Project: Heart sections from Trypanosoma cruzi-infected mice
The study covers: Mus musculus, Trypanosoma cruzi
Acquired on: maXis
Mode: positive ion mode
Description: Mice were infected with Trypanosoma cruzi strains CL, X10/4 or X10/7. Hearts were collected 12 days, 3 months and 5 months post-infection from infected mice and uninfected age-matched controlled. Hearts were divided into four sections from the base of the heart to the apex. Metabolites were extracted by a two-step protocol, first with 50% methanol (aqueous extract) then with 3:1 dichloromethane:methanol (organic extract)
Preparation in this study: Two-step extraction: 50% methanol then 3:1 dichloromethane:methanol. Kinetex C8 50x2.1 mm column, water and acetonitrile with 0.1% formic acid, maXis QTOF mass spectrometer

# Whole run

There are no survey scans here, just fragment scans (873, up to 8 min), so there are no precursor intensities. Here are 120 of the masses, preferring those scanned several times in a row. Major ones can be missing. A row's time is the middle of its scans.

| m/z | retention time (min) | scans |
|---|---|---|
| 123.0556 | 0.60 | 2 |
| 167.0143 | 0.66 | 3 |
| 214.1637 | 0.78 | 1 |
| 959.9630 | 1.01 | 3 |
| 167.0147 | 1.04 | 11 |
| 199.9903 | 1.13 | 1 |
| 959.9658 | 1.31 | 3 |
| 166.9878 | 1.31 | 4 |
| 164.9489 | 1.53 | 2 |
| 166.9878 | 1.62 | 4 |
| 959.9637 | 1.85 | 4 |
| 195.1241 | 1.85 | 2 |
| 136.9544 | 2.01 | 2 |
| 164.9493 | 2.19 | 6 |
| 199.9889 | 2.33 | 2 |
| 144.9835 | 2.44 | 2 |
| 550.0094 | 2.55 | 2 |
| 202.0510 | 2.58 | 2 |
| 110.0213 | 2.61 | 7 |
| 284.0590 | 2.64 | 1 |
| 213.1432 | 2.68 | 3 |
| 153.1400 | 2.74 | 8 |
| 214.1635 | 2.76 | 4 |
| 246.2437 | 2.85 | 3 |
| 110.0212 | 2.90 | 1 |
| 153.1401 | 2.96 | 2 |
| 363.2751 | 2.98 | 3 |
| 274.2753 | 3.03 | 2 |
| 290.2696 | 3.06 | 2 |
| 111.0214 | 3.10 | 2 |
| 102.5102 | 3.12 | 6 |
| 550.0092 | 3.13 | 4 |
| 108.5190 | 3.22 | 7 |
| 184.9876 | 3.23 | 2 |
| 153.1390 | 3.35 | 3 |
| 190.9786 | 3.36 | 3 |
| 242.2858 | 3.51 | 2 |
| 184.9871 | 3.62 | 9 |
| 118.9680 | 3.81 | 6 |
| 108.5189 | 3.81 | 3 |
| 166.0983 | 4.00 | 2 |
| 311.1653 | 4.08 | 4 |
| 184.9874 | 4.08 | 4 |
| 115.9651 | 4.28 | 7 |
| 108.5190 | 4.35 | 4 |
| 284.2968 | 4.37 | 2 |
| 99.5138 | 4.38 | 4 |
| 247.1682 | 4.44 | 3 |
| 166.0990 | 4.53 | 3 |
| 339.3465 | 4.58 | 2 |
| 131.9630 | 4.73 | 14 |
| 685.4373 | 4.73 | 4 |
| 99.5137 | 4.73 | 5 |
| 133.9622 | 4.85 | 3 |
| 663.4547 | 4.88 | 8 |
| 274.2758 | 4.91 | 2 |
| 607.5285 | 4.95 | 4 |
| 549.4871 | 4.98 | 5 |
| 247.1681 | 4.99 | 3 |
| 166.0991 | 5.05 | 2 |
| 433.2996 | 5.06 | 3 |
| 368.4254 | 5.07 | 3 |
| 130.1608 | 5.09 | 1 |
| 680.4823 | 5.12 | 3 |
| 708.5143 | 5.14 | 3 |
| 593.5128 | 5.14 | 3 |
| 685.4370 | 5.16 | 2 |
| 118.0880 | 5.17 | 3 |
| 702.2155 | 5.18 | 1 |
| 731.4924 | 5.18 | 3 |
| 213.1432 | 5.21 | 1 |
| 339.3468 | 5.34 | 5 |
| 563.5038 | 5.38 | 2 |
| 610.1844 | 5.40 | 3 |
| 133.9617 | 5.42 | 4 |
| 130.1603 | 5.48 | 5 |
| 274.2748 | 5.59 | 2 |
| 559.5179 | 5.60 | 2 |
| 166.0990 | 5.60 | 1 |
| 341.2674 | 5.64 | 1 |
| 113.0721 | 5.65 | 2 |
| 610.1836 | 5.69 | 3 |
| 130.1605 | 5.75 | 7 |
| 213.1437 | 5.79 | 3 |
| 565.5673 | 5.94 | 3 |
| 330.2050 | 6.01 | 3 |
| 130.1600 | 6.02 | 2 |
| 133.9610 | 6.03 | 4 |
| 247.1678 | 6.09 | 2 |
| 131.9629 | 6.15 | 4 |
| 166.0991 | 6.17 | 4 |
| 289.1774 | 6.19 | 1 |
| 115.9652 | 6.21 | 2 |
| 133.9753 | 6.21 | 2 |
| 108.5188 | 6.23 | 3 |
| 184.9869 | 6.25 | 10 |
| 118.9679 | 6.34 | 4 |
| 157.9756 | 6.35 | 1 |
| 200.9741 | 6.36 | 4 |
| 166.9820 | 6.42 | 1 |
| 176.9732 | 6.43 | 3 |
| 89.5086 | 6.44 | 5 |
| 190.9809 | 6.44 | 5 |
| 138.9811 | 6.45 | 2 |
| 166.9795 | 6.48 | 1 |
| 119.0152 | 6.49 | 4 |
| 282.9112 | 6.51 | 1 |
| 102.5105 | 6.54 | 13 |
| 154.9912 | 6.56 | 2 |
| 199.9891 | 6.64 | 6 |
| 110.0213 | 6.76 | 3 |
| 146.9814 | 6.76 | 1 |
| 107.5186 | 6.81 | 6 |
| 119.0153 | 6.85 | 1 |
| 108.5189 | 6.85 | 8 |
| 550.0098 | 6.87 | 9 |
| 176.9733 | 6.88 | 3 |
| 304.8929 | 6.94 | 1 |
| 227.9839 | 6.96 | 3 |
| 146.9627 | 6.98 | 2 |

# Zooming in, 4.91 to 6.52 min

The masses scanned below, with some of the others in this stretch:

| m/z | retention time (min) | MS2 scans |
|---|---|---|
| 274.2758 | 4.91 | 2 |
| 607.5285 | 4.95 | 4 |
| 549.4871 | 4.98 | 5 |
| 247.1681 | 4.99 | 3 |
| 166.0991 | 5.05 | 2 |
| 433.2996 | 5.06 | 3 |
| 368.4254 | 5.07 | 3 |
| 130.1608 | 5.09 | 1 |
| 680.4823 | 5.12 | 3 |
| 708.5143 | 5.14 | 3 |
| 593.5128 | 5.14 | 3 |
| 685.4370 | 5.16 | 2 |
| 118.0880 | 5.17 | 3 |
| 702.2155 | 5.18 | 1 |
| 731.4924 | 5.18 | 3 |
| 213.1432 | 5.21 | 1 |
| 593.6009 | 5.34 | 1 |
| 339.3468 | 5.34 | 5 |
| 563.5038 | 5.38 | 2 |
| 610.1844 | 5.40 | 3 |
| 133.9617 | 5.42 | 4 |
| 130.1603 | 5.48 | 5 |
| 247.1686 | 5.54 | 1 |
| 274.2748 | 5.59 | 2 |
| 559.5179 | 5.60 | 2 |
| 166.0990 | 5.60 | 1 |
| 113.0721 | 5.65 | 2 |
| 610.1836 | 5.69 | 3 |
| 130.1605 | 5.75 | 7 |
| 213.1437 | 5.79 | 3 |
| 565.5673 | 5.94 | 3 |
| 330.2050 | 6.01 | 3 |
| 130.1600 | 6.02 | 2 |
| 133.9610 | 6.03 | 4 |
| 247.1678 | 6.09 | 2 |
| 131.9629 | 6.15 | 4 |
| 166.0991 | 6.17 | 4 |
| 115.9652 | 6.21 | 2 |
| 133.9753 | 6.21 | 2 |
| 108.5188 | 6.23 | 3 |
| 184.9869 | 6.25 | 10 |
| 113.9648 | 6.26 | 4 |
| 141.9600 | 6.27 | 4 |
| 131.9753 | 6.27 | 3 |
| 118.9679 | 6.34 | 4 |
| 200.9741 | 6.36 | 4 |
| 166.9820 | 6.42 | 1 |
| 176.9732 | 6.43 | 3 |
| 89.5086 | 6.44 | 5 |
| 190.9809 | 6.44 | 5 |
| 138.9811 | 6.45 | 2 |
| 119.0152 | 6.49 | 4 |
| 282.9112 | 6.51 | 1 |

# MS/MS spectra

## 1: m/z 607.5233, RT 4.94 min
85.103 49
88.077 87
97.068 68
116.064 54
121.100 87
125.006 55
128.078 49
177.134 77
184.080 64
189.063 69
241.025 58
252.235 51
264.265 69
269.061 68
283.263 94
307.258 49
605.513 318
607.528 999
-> No confident match or formula.

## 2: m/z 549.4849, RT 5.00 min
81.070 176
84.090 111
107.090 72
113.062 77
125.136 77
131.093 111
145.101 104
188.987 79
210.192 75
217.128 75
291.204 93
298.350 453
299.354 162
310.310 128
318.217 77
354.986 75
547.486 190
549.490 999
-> No confident match or formula.

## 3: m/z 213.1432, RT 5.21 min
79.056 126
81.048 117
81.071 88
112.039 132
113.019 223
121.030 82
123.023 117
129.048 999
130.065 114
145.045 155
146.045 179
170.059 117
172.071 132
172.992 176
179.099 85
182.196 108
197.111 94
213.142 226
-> Unknown.

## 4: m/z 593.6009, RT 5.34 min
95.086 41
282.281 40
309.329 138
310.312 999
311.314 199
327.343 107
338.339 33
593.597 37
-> Candidate ion formulas, none certain: C38H77N2O2+ 0.36.

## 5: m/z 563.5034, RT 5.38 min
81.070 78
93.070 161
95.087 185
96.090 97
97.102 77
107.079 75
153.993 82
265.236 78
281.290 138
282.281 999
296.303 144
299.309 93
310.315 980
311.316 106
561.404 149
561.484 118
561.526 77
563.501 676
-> Unknown.

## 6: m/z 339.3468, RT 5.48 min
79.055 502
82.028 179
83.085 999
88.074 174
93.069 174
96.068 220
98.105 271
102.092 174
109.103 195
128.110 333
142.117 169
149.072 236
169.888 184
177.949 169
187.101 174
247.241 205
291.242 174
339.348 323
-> No confident match or formula.

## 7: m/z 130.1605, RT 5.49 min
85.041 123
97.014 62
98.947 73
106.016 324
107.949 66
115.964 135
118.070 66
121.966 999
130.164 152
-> Tentative composition C8H20N+. This scan alone may not settle the call. Much of the strong signal is not assigned to this ion.

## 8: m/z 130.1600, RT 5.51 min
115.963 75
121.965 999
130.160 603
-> The ion is C8H20N+. This scan alone may not settle the call. Much of the strong signal is not assigned to this ion.

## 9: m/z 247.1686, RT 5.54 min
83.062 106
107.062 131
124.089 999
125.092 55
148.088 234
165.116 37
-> Tentative composition C12H19N6+.
Fragment ions:
- 148.088 C8H10N3+ (loss of C4H9N3)
- 124.089 C6H10N3+ (loss of C6H9N3)
- 107.062 C6H7N2+ (loss of C6H12N4)
- 83.062 C4H7N2+ (loss of C8H12N4)

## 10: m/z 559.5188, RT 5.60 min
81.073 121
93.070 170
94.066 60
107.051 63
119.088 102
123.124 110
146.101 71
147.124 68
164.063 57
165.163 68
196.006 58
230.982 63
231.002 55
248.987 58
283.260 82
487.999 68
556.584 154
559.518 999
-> The ion is C34H68N2NaO2+. This ion alone may not settle the call.

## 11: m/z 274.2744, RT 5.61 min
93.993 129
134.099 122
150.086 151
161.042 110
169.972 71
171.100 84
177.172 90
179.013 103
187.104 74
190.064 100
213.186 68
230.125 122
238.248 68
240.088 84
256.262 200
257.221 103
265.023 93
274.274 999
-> Tentative composition C16H36NO2+.

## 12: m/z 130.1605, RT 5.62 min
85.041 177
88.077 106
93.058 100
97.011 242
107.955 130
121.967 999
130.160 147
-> Tentative composition C8H20N+. This scan alone may not settle the call. Much of the strong signal is not assigned to this ion.

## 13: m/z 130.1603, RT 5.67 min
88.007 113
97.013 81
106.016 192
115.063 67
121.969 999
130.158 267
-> Tentative composition C8H20N+. Much of the strong signal is not assigned to this ion.

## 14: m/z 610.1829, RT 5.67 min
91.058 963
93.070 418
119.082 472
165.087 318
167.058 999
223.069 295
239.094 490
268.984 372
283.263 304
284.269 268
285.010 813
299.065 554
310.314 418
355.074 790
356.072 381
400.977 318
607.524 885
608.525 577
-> Reads as siloxane background ion. This scan alone may not settle the call.

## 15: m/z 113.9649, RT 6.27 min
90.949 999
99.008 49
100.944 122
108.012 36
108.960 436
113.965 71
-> Likely iron adduct ion: FeC2H4NO+. This scan alone may not settle the call.

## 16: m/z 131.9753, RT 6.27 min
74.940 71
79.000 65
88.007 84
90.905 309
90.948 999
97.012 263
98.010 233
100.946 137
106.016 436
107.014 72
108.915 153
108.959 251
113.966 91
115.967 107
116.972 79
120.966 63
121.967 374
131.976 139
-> Reads as inorganic or metal-containing ion.

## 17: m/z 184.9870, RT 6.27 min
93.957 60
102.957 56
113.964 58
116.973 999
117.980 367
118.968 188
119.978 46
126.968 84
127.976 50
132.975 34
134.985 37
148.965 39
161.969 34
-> Reads as inorganic or metal-containing ion.

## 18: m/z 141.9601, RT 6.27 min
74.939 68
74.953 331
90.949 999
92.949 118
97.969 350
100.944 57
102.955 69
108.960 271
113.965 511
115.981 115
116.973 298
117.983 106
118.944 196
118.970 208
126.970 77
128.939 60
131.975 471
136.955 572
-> Reads as inorganic or metal-containing ion.

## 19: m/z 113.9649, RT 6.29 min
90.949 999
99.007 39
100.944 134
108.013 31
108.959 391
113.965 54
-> Likely iron adduct ion: FeC2H4NO+.

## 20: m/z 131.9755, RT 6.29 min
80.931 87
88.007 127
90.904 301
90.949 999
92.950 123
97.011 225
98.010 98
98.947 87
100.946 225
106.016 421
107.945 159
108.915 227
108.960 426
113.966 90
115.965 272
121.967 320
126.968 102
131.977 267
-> Reads as inorganic or metal-containing ion. This scan alone may not settle the call.

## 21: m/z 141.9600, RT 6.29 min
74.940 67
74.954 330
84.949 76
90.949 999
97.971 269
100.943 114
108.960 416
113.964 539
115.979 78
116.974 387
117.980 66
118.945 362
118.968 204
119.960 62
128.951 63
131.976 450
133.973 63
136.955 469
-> Reads as inorganic or metal-containing ion.

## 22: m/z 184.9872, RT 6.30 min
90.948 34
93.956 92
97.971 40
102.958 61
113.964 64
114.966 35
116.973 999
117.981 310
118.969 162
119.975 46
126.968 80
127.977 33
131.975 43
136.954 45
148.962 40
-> Reads as inorganic or metal-containing ion.

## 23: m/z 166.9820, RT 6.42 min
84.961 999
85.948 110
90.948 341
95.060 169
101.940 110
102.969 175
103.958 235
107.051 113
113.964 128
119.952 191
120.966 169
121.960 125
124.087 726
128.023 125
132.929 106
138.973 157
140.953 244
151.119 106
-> Neutral losses: CH3NO to 121.960.

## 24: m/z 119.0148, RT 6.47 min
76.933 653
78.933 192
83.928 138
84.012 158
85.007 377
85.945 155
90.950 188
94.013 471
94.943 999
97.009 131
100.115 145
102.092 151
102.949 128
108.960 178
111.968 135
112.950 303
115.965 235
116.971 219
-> Reads as inorganic or metal-containing ion.

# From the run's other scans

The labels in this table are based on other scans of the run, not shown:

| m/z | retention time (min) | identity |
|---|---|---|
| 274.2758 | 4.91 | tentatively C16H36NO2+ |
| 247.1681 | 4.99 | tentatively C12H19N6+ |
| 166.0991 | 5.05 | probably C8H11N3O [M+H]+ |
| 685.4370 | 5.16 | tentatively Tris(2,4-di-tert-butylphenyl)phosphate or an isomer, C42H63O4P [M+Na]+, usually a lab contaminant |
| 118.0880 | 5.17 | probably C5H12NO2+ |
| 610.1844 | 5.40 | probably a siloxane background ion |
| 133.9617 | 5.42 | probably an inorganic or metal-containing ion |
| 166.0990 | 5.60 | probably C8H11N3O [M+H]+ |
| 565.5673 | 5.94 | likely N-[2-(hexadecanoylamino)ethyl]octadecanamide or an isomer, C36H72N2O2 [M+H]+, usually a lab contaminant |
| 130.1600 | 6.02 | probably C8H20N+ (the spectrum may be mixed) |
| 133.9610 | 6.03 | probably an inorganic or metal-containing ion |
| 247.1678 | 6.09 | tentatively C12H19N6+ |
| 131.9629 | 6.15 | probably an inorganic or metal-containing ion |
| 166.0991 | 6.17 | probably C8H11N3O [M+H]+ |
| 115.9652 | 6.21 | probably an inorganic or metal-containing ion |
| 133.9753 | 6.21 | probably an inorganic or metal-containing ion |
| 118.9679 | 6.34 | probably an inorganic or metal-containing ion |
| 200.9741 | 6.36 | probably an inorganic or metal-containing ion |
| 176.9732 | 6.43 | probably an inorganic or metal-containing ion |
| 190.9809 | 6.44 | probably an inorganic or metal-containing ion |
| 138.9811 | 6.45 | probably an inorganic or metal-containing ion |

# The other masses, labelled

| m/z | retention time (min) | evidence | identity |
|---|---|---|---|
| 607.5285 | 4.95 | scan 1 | unknown |
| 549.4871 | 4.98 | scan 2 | unknown |
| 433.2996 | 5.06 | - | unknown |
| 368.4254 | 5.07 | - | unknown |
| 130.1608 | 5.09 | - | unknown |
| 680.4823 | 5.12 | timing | probably [M+NH4]+ of the molecule that gives 685.4370 (tentatively Tris(2,4-di-tert-butylphenyl)phosphate or an isomer), usually a lab contaminant |
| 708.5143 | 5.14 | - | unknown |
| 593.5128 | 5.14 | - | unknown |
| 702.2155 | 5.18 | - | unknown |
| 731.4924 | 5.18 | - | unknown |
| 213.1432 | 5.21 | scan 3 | unknown |
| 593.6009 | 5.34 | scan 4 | unknown |
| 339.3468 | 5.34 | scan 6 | unknown |
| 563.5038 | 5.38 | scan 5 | unknown |
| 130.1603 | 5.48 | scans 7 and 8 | tentatively C8H20N+ (the spectrum may be mixed) |
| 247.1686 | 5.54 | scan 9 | tentatively C12H19N6+ |
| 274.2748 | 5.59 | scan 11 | tentatively C16H36NO2+ |
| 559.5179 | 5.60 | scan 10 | probably C34H68N2NaO2+ |
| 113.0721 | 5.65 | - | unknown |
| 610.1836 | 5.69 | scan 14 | probably a siloxane background ion |
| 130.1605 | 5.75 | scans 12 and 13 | tentatively C8H20N+ (the spectrum may be mixed) |
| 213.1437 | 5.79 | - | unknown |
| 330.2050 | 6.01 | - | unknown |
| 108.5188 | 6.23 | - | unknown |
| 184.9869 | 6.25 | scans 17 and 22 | probably an inorganic or metal-containing ion |
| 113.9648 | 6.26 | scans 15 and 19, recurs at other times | probably an iron adduct ion (perhaps background, or a peak's tail) |
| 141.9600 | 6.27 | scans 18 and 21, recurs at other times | probably an inorganic or metal-containing ion (perhaps background, or a peak's tail) |
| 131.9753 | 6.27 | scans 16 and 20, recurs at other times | probably an inorganic or metal-containing ion (perhaps background, or a peak's tail) |
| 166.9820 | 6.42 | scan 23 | unknown |
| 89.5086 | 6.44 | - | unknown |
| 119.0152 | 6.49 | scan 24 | probably an inorganic or metal-containing ion |
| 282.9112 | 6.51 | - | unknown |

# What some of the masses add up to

- At 5.16 min, 2 masses probably come from one molecule, tentatively Tris(2,4-di-tert-butylphenyl)phosphate or an isomer (C42H63O4P), usually a lab contaminant: 685.4370 [M+Na]+ and 680.4823 [M+NH4]+.